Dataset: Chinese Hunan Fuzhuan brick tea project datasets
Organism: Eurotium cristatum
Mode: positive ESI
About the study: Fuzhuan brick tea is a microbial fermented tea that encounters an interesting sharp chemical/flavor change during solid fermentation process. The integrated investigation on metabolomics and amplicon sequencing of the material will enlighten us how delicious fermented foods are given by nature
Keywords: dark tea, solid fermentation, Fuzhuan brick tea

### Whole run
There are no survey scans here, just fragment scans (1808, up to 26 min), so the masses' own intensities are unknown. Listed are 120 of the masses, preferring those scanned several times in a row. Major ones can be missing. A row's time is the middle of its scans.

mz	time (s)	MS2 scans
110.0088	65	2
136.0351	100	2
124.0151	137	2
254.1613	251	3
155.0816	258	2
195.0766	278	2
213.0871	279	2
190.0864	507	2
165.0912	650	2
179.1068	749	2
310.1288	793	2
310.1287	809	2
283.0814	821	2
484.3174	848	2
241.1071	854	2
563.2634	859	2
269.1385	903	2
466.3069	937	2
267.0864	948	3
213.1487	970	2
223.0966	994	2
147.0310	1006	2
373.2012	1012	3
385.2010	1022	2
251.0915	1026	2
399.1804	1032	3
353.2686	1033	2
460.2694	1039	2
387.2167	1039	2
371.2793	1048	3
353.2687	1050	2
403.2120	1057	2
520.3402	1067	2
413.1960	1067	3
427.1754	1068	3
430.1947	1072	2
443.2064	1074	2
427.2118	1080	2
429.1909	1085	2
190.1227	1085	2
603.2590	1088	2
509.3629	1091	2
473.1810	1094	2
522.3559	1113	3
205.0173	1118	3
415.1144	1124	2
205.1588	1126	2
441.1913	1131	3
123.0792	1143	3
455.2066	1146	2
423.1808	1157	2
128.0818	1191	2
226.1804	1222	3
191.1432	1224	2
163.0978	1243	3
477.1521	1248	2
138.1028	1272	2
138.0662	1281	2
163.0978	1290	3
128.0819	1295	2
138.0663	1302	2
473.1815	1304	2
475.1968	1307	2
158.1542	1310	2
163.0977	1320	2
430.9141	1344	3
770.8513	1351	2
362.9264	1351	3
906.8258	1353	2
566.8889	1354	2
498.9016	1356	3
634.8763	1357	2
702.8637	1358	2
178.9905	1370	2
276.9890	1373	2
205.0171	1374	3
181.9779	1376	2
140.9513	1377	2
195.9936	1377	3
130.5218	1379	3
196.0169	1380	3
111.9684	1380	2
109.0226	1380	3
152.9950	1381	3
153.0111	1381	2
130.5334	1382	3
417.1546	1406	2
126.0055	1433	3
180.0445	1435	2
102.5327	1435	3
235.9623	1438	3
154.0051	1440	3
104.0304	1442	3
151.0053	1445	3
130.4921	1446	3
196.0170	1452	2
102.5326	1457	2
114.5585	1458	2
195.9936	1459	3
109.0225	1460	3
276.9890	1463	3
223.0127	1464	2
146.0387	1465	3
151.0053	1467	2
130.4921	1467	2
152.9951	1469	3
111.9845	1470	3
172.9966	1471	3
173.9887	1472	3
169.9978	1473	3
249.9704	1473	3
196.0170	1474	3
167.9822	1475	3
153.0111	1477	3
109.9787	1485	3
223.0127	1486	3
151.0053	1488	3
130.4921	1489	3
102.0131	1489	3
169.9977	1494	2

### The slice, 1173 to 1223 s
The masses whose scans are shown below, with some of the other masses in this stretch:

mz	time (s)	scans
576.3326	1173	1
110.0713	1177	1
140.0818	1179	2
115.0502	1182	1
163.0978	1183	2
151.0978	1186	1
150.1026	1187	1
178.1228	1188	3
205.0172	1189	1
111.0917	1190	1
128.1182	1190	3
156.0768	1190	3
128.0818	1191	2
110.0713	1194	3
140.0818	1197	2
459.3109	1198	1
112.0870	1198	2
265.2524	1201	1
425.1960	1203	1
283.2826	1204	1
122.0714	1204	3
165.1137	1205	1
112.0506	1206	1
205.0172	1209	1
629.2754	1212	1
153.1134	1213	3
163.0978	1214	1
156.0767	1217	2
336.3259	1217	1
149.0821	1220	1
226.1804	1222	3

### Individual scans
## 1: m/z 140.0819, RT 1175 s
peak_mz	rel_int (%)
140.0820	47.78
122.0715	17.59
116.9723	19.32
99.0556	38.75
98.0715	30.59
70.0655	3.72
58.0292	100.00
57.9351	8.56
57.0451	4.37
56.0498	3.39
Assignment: Ion formula C6H10N3O+; adduct and structure open. (p = 1.00).
Peak formulas, by exact mass: 57.0451 = C2H5N2+ (C4H5NO lost) | 58.0292 = C2H4NO+ (C4H6N2 lost) | 98.0715 = C4H8N3+ (C2H2O lost) | 99.0556 = C4H7N2O+ (C2H3N lost) | 122.0715 = C6H8N3+ (H2O lost) | 140.0820 = C6H10N3O+ (precursor)

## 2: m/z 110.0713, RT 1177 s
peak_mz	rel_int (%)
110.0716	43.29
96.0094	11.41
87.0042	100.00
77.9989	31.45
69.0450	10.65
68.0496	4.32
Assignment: Likely formula C5H7N3 ([M+H]+, ion C5H8N3+). Much of the strong signal is not assigned to this ion.

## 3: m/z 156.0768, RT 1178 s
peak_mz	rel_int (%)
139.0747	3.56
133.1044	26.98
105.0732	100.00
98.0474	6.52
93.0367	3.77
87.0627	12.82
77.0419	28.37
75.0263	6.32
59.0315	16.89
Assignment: Tentative composition C6H10N3O2+. Much of the strong signal is not assigned to this ion.

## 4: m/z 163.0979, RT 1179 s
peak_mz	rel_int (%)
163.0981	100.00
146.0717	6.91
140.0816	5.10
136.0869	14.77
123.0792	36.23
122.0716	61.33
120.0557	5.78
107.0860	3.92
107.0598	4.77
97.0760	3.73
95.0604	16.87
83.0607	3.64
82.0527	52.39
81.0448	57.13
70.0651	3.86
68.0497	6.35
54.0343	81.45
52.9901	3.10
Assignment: Ion formula C8H11N4+; adduct and structure open. (p = 1.00).
Peak formulas, by exact mass: 54.0343 = C3H4N+ | 68.0497 = C4H6N+ (C4H5N3 lost) | 70.0651 = C4H8N+ (C4H3N3 lost) | 81.0448 = C4H5N2+ (C4H6N2 lost) | 83.0607 = C4H7N2+ (C4H4N2 lost) | 95.0604 = C5H7N2+ (C3H4N2 lost) | 97.0760 = C5H9N2+ (C3H2N2 lost) | 107.0598 = C6H7N2+ (C2H4N2 lost) | 120.0557 = C6H6N3+ (C2H5N lost) | 122.0716 = C6H8N3+ (C2H3N lost) | 123.0792 = C6H9N3+• | 136.0869 = C7H10N3+ (HCN lost) | 146.0717 = C8H8N3+ (NH3 lost) | 163.0981 = C8H11N4+ (precursor)

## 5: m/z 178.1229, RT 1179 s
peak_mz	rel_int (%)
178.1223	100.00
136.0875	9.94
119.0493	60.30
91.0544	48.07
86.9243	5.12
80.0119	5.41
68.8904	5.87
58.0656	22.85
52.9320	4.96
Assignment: Ion formula C11H16NO+; adduct and structure open. (p = 1.00).
Peak formulas, by exact mass: 58.0656 = C3H8N+ | 91.0544 = C7H7+ (C4H9NO lost) | 119.0493 = C8H7O+ (C3H9N lost) | 178.1223 = C11H16NO+ (precursor)
Ranked candidates for C11H16NO [M]+: (3-formylphenyl)methyl-trimethylazanium, C[N+](C)(C)Cc1cccc(C=O)c1 (0.17) | (2-formylphenyl)methyl-trimethylazanium, C[N+](C)(C)Cc1ccccc1C=O (0.17) | trimethyl(phenacyl)azanium, C[N+](C)(C)CC(=O)c1ccccc1 (0.16) | (4-formylphenyl)methyl-trimethylazanium, C[N+](C)(C)Cc1ccc(C=O)cc1 (0.04) | other (0.46)

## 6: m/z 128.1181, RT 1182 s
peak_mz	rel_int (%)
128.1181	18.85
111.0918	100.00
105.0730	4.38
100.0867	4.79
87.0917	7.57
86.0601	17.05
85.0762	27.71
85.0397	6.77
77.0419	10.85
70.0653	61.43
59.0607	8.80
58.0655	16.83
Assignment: Likely formula C6H13N3 ([M+H]+, ion C6H14N3+). (p = 0.89).
Peak formulas, by exact mass: 58.0655 = C3H8N+ (C3H6N2 lost) | 59.0607 = C2H7N2+ (C4H7N lost) | 70.0653 = C4H8N+ (C2H6N2 lost) | 85.0762 = C4H9N2+ (C2H5N lost) | 87.0917 = C4H11N2+ (C2H3N lost) | 100.0867 = C4H10N3+ (C2H4 lost) | 111.0918 = C6H11N2+ (NH3 lost) | 128.1181 = C6H14N3+ (precursor)
Ranked candidates for C6H13N3 [M+H]+: 2-(2-methyl-4,5-dihydroimidazol-1-yl)ethanamine, CC1=NCCN1CCN (0.23) | (2-methyl-1,4,5,6-tetrahydropyrimidin-6-yl)methanamine, CC1=NCCC(CN)N1 (0.06) | 2,6-dimethyl-1,4,5,6-tetrahydropyrimidin-4-amine, CC1=NC(N)CC(C)N1 (0.04) | other (0.67)

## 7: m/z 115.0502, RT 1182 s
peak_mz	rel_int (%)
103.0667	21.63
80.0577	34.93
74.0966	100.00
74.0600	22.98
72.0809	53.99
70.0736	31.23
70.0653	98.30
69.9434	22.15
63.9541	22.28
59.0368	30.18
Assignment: Tentative composition C4H7N2O2+.

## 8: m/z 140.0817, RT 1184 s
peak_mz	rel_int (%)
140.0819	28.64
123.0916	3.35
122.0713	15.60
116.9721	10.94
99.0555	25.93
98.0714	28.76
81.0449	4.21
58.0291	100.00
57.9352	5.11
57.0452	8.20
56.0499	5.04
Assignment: Likely formula C6H9N3O ([M+H]+, ion C6H10N3O+). (p = 0.88).
Peak formulas, by exact mass: 56.0499 = C3H6N+ (C3H4N2O lost) | 57.0452 = C2H5N2+ (C4H5NO lost) | 58.0291 = C2H4NO+ (C4H6N2 lost) | 81.0449 = C4H5N2+ (C2H5NO lost) | 98.0714 = C4H8N3+ (C2H2O lost) | 99.0555 = C4H7N2O+ (C2H3N lost) | 122.0713 = C6H8N3+ (H2O lost) | 140.0819 = C6H10N3O+ (precursor)

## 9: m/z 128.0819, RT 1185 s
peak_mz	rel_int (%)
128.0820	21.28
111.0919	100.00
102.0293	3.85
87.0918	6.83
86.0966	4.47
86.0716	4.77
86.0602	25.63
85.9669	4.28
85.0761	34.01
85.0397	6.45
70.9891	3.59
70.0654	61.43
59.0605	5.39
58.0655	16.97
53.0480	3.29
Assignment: Tentative composition C5H10N3O+. (p = 0.80).
Peak formulas, by exact mass: 58.0655 = C3H8N+ (C2H2N2O lost) | 59.0605 = C2H7N2+ (C3H3NO lost) | 70.0654 = C4H8N+ (CH2N2O lost) | 85.0397 = C3H5N2O+ (C2H5N lost) | 85.0761 = C4H9N2+ (HNCO lost) | 86.0602 = C4H8NO+ (CH2N2 lost) | 86.0716 = C3H8N3+ (C2H2O lost) | 128.0820 = C5H10N3O+ (precursor)

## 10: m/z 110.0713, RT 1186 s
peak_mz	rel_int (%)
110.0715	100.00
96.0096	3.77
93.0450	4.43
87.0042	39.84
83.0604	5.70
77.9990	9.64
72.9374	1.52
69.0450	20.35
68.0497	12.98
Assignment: Tentative composition C5H8N3+.

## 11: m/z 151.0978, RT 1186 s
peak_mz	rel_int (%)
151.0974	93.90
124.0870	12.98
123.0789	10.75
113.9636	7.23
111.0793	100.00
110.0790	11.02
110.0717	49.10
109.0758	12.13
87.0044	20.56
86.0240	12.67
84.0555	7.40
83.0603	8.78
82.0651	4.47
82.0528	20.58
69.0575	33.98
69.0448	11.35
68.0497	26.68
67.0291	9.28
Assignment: Ion formula C7H11N4+; adduct and structure open. (p = 0.99).
Peak formulas, by exact mass: 67.0291 = C3H3N2+ (C4H8N2 lost) | 68.0497 = C4H6N+ (C3H5N3 lost) | 69.0448 = C3H5N2+ (C4H6N2 lost) | 82.0651 = C5H8N+ (C2H3N3 lost) | 83.0603 = C4H7N2+ (C3H4N2 lost) | 84.0555 = C3H6N3+ (C4H5N lost) | 109.0758 = C6H9N2+ (CH2N2 lost) | 110.0717 = C5H8N3+ (C2H3N lost) | 123.0789 = C6H9N3+• | 124.0870 = C6H10N3+ (HCN lost) | 151.0974 = C7H11N4+ (precursor)

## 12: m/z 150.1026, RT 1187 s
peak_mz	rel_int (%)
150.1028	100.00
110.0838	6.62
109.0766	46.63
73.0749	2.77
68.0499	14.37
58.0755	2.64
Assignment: Ion formula C8H12N3+; adduct and structure open. (p = 1.00). Class: Azoles.
Peak formulas, by exact mass: 68.0499 = C4H6N+ (C4H6N2 lost) | 109.0766 = C6H9N2+ (C2H3N lost) | 150.1028 = C8H12N3+ (precursor)

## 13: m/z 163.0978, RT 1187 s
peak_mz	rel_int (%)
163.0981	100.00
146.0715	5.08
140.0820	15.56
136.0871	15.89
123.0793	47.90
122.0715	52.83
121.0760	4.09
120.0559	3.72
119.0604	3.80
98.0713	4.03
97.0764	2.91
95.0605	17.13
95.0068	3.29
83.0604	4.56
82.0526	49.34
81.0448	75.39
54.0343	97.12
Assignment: Ion formula C8H11N4+; adduct and structure open. (p = 1.00).
Peak formulas, by exact mass: 54.0343 = C3H4N+ | 81.0448 = C4H5N2+ (C4H6N2 lost) | 83.0604 = C4H7N2+ (C4H4N2 lost) | 95.0605 = C5H7N2+ (C3H4N2 lost) | 98.0713 = C4H8N3+ (C4H3N lost) | 121.0760 = C7H9N2+ (CH2N2 lost) | 122.0715 = C6H8N3+ (C2H3N lost) | 123.0793 = C6H9N3+• | 136.0871 = C7H10N3+ (HCN lost) | 146.0715 = C8H8N3+ (NH3 lost) | 163.0981 = C8H11N4+ (precursor)

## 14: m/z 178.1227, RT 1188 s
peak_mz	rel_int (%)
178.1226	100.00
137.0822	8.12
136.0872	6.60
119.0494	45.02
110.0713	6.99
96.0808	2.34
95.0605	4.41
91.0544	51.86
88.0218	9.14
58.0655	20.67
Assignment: Ion formula C11H16NO+; adduct and structure open. (p = 1.00).
Peak formulas, by exact mass: 58.0655 = C3H8N+ | 91.0544 = C7H7+ (C4H9NO lost) | 96.0808 = C6H10N+ (C5H6O lost) | 119.0494 = C8H7O+ (C3H9N lost) | 178.1226 = C11H16NO+ (precursor)
Ranked candidates for C11H16NO [M]+: trimethyl(phenacyl)azanium, C[N+](C)(C)CC(=O)c1ccccc1 (0.45) | (4-formylphenyl)methyl-trimethylazanium, C[N+](C)(C)Cc1ccc(C=O)cc1 (0.07) | trimethyl-(2-oxo-1-phenylethyl)azanium, C[N+](C)(C)C(C=O)c1ccccc1 (0.04) | other (0.44)

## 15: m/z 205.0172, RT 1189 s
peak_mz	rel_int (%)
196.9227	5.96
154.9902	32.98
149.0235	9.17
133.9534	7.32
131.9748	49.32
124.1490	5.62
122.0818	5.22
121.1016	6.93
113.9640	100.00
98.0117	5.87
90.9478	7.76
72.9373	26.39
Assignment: Likely inorganic or metal-containing ion. (p = 0.80)

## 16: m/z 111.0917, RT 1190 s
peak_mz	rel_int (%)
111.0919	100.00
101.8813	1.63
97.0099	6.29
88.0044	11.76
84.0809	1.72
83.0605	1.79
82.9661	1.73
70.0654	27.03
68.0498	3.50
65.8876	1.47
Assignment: Ion formula C6H11N2+; adduct and structure open. (p = 1.00).
Peak formulas, by exact mass: 68.0498 = C4H6N+ (C2H5N lost) | 70.0654 = C4H8N+ (C2H3N lost) | 83.0605 = C4H7N2+ (C2H4 lost) | 84.0809 = C5H10N+ (HCN lost) | 111.0919 = C6H11N2+ (precursor)

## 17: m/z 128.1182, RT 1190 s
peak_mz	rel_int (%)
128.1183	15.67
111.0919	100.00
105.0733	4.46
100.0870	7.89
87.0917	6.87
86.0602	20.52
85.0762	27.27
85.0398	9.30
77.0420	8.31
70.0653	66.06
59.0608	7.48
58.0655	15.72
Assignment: Likely formula C6H13N3 ([M+H]+, ion C6H14N3+). (p = 0.89).
Peak formulas, by exact mass: 58.0655 = C3H8N+ (C3H6N2 lost) | 59.0608 = C2H7N2+ (C4H7N lost) | 70.0653 = C4H8N+ (C2H6N2 lost) | 85.0762 = C4H9N2+ (C2H5N lost) | 87.0917 = C4H11N2+ (C2H3N lost) | 100.0870 = C4H10N3+ (C2H4 lost) | 111.0919 = C6H11N2+ (NH3 lost) | 128.1183 = C6H14N3+ (precursor)
Ranked candidates for C6H13N3 [M+H]+: 2-(2-methyl-4,5-dihydroimidazol-1-yl)ethanamine, CC1=NCCN1CCN (0.23) | (2-methyl-1,4,5,6-tetrahydropyrimidin-6-yl)methanamine, CC1=NCCC(CN)N1 (0.06) | 2,6-dimethyl-1,4,5,6-tetrahydropyrimidin-4-amine, CC1=NC(N)CC(C)N1 (0.04) | other (0.67)

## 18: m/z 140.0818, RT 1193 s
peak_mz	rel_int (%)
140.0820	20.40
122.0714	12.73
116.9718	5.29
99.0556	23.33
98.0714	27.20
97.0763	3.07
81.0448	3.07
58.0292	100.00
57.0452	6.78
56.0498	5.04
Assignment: Ion formula C6H10N3O+; adduct and structure open. (p = 1.00).
Peak formulas, by exact mass: 56.0498 = C3H6N+ (C3H4N2O lost) | 57.0452 = C2H5N2+ (C4H5NO lost) | 58.0292 = C2H4NO+ (C4H6N2 lost) | 98.0714 = C4H8N3+ (C2H2O lost) | 99.0556 = C4H7N2O+ (C2H3N lost) | 122.0714 = C6H8N3+ (H2O lost) | 140.0820 = C6H10N3O+ (precursor)

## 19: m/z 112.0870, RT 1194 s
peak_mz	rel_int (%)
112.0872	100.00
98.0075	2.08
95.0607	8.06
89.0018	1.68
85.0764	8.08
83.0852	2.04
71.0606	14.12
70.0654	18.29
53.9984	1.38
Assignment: Ion formula C5H10N3+; adduct and structure open. (p = 1.00). Class: Azoles.
Peak formulas, by exact mass: 70.0654 = C4H8N+ (CH2N2 lost) | 71.0606 = C3H7N2+ (C2H3N lost) | 85.0764 = C4H9N2+ (HCN lost) | 95.0607 = C5H7N2+ (NH3 lost) | 112.0872 = C5H10N3+ (precursor)

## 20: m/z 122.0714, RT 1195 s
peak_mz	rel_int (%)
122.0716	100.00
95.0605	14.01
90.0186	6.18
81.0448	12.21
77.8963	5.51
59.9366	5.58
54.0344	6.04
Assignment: Ion formula C6H8N3+; adduct and structure open. (p = 1.00).
Peak formulas, by exact mass: 54.0344 = C3H4N+ (C3H4N2 lost) | 81.0448 = C4H5N2+ (C2H3N lost) | 95.0605 = C5H7N2+ (HCN lost) | 122.0716 = C6H8N3+ (precursor)

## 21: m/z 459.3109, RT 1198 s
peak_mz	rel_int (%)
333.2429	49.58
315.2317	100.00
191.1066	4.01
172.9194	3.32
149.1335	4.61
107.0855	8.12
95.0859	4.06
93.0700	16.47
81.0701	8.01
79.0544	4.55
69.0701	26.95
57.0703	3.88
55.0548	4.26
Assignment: Ion formula C28H43O5+; adduct and structure open. (p = 0.99). Class: Prenol lipids.
Peak formulas, by exact mass: 55.0548 = C4H7+ | 69.0701 = C5H9+ | 79.0544 = C6H7+ | 81.0701 = C6H9+ | 93.0700 = C7H9+ | 95.0859 = C7H11+ | 107.0855 = C8H11+ | 149.1335 = C11H17+ | 191.1066 = C12H15O2+ | 315.2317 = C21H31O2+ | 333.2429 = C21H33O3+

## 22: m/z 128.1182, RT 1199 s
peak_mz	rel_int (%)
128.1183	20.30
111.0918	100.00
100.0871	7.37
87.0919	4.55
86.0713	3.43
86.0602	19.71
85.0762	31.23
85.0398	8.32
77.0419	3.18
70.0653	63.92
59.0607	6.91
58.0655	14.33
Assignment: Likely formula C6H13N3 ([M+H]+, ion C6H14N3+). (p = 0.90).
Peak formulas, by exact mass: 58.0655 = C3H8N+ (C3H6N2 lost) | 59.0607 = C2H7N2+ (C4H7N lost) | 70.0653 = C4H8N+ (C2H6N2 lost) | 85.0762 = C4H9N2+ (C2H5N lost) | 87.0919 = C4H11N2+ (C2H3N lost) | 100.0871 = C4H10N3+ (C2H4 lost) | 111.0918 = C6H11N2+ (NH3 lost) | 128.1183 = C6H14N3+ (precursor)
Ranked candidates for C6H13N3 [M+H]+: 2-(2-methyl-4,5-dihydroimidazol-1-yl)ethanamine, CC1=NCCN1CCN (0.23) | (2-methyl-1,4,5,6-tetrahydropyrimidin-6-yl)methanamine, CC1=NCCC(CN)N1 (0.06) | 2,6-dimethyl-1,4,5,6-tetrahydropyrimidin-4-amine, CC1=NC(N)CC(C)N1 (0.04) | other (0.67)

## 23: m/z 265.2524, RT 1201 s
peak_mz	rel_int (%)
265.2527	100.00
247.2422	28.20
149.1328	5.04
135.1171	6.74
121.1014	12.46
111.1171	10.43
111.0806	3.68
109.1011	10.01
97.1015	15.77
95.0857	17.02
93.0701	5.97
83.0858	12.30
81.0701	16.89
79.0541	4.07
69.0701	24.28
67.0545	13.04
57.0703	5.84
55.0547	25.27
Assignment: C18H34O2, seen as [M+H-H2O]+: FA 18:1. Belongs to fatty acid.
Peak formulas, by exact mass: 55.0547 = C4H7+ | 57.0703 = C4H9+ | 67.0545 = C5H7+ | 69.0701 = C5H9+ | 79.0541 = C6H7+ | 81.0701 = C6H9+ | 83.0858 = C6H11+ | 93.0701 = C7H9+ | 95.0857 = C7H11+ | 97.1015 = C7H13+ | 109.1011 = C8H13+ | 111.0806 = C7H11O+ | 111.1171 = C8H15+ | 121.1014 = C9H13+ | 135.1171 = C10H15+ | 149.1328 = C11H17+ | 247.2422 = C18H31+ (H2O lost) | 265.2527 = C18H33O+ (precursor)

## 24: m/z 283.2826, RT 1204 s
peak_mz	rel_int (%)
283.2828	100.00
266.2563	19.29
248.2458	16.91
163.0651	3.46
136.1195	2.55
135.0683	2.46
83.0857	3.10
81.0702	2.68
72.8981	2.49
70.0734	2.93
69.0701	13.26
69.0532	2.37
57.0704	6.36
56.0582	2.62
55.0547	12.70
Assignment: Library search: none. No confident formula. Precursor loses NH3 to 266.2563, H2O + NH3 to 248.2458. Fragments with one fitting formula: 83.0857 C6H11+, 81.0702 C6H9+, 69.0701 C5H9+, 57.0704 C4H9+, 55.0547 C4H7+.

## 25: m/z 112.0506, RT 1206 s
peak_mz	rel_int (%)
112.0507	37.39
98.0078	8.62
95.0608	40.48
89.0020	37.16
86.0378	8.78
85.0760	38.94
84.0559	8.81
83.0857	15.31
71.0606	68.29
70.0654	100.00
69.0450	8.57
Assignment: Tentative composition C4H6N3O+.

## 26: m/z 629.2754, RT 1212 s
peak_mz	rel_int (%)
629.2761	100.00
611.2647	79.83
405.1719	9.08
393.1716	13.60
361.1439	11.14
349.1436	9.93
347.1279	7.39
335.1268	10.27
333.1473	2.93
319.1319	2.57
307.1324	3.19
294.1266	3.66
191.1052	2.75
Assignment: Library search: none. No confident formula. Precursor loses H2O to 611.2647.

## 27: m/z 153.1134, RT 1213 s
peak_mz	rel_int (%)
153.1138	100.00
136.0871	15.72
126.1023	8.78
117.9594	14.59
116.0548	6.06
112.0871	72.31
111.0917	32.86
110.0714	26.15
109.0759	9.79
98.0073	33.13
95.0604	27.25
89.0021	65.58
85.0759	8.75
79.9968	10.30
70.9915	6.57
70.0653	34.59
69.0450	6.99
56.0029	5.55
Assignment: Ion formula C7H13N4+; adduct and structure open. (p = 0.97).
Peak formulas, by exact mass: 69.0450 = C3H5N2+ (C4H8N2 lost) | 70.0653 = C4H8N+ (C3H5N3 lost) | 85.0759 = C4H9N2+ (C3H4N2 lost) | 95.0604 = C5H7N2+ (C2H6N2 lost) | 109.0759 = C6H9N2+ (CH4N2 lost) | 110.0714 = C5H8N3+ (C2H5N lost) | 111.0917 = C6H11N2+ (CH2N2 lost) | 112.0871 = C5H10N3+ (C2H3N lost) | 126.1023 = C6H12N3+ (HCN lost) | 136.0871 = C7H10N3+ (NH3 lost) | 153.1138 = C7H13N4+ (precursor)

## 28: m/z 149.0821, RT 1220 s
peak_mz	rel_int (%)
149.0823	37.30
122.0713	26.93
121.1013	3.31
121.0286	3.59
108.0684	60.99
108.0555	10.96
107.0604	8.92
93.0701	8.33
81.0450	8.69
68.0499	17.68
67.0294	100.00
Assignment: Ion formula C7H9N4+; adduct and structure open. (p = 1.00).
Peak formulas, by exact mass: 67.0294 = C3H3N2+ (C4H6N2 lost) | 68.0499 = C4H6N+ (C3H3N3 lost) | 81.0450 = C4H5N2+ (C3H4N2 lost) | 107.0604 = C6H7N2+ (CH2N2 lost) | 108.0555 = C5H6N3+ (C2H3N lost) | 108.0684 = C6H8N2+• | 122.0713 = C6H8N3+ (HCN lost) | 149.0823 = C7H9N4+ (precursor)

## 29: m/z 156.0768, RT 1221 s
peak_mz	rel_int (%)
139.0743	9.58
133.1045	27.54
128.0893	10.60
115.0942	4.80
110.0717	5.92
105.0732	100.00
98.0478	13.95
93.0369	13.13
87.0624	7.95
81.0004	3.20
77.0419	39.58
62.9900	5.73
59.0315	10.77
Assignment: Ion formula C6H10N3O2+; adduct and structure open. Another ion of the same compound would help confirm this. Much of the strong signal is not assigned to this ion.

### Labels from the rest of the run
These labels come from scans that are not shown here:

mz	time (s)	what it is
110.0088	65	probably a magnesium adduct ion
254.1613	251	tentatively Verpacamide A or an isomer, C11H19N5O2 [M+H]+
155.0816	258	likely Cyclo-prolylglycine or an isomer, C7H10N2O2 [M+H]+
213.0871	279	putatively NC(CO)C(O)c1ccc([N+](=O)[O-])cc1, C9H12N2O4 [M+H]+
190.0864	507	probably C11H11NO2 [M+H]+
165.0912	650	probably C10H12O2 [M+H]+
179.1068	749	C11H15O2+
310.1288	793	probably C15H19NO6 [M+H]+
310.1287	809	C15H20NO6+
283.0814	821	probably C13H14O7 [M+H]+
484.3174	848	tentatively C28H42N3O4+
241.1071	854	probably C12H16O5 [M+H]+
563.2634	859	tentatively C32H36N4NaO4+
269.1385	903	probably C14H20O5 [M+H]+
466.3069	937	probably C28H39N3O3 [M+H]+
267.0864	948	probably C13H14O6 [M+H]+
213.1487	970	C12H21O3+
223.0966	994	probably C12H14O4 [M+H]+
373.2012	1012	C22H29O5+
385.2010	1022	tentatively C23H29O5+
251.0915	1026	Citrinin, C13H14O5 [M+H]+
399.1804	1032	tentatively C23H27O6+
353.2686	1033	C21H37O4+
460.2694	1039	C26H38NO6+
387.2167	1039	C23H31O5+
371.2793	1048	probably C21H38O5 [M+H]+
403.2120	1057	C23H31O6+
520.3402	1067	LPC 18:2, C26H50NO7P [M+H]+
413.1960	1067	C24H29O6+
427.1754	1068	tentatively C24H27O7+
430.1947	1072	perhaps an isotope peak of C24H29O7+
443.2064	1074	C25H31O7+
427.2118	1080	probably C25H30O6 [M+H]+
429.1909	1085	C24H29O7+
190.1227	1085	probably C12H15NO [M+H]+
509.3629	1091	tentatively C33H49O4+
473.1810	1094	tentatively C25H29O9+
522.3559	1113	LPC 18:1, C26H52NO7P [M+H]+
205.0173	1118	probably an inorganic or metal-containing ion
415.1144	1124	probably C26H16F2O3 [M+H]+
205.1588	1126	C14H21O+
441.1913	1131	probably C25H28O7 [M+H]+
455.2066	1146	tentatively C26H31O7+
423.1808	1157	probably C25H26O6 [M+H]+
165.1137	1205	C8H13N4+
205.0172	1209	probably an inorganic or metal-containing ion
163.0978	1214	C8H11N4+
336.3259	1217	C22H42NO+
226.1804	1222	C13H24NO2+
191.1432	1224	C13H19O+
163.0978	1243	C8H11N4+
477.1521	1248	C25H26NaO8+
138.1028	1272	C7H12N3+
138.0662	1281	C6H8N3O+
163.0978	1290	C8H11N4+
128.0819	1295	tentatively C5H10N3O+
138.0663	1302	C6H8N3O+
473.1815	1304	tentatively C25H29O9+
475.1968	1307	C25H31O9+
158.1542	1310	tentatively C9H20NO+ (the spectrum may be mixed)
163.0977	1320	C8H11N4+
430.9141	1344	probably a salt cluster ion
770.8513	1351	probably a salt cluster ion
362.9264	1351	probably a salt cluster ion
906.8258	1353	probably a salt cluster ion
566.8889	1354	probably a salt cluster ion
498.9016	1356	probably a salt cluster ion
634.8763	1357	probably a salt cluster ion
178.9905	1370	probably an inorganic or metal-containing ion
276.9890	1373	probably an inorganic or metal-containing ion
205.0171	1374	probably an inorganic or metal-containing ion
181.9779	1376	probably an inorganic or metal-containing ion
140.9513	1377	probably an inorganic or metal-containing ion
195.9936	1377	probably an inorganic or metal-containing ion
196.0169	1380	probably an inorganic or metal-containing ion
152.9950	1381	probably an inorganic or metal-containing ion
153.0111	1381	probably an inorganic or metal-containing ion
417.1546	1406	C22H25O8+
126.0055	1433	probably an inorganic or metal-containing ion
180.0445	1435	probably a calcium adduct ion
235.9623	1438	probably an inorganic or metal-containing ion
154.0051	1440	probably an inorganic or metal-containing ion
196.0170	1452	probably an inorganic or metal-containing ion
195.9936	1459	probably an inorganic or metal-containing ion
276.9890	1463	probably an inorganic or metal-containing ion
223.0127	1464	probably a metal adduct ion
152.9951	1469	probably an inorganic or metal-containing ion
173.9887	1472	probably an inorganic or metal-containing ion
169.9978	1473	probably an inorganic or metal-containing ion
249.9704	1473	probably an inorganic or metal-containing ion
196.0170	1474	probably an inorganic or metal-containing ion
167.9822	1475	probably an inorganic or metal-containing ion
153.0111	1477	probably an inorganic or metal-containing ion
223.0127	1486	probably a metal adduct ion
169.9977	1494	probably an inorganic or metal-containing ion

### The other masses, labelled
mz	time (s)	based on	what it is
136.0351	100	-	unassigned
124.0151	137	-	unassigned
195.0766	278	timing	probably [M+H-H2O]+ of the molecule that gives 213.0871 (putatively NC(CO)C(O)c1ccc([N+](=O)[O-])cc1)
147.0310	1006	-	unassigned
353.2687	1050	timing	probably [M+H-H2O]+ of the molecule that gives 371.2793 (C21H38O5)
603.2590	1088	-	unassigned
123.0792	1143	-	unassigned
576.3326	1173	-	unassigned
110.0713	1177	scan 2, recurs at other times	probably C5H7N3 [M+H]+ (the spectrum may be mixed) (perhaps background, or a peak's tail)
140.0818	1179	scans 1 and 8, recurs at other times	probably C6H9N3O [M+H]+ (perhaps background, or a peak's tail)
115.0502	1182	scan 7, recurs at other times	tentatively C4H7N2O2+ (perhaps background, or a peak's tail)
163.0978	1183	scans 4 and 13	C8H11N4+
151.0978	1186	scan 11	C7H11N4+
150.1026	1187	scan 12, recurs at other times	C8H12N3+ (perhaps background, or a peak's tail)
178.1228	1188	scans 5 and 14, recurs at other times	C11H16NO+ (perhaps background, or a peak's tail)
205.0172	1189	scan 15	probably an inorganic or metal-containing ion
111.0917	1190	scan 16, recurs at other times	C6H11N2+ (perhaps background, or a peak's tail)
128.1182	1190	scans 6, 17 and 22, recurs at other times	probably C6H13N3 [M+H]+ (perhaps background, or a peak's tail)
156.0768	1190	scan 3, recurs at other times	tentatively C6H10N3O2+ (the spectrum may be mixed) (perhaps background, or a peak's tail)
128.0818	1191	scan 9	tentatively C5H10N3O+
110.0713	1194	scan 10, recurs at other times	tentatively C5H8N3+ (perhaps background, or a peak's tail)
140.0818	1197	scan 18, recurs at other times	C6H10N3O+ (perhaps background, or a peak's tail)
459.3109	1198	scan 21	C28H43O5+
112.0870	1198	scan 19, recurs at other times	C5H10N3+ (perhaps background, or a peak's tail)
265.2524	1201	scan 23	putatively FA 18:1, C18H34O2 [M+H-H2O]+
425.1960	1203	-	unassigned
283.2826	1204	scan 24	unassigned
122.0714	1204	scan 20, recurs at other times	C6H8N3+ (perhaps background, or a peak's tail)
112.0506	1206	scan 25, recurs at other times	tentatively C4H6N3O+ (perhaps background, or a peak's tail)
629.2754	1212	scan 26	unassigned
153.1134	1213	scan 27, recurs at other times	C7H13N4+ (perhaps background, or a peak's tail)
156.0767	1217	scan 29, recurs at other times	probably C6H10N3O2+ (the spectrum may be mixed) (perhaps background, or a peak's tail)
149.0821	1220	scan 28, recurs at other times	C7H9N4+ (perhaps background, or a peak's tail)
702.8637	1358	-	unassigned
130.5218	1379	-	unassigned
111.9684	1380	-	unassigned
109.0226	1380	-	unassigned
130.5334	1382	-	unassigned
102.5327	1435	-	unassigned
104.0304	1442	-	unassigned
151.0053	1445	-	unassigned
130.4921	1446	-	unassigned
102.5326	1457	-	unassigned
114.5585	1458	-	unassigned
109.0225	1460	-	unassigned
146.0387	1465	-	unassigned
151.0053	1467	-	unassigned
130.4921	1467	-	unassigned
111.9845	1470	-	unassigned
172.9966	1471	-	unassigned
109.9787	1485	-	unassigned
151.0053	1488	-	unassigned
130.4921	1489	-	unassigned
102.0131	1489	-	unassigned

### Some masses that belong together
- At 279 s, 2 masses probably come from one molecule, putatively NC(CO)C(O)c1ccc([N+](=O)[O-])cc1 (C9H12N2O4): 213.0871 [M+H]+ and 195.0766 [M+H-H2O]+.
- At 1048 s, 2 masses probably come from one molecule, C21H38O5: 371.2793 [M+H]+ and 353.2687 [M+H-H2O]+.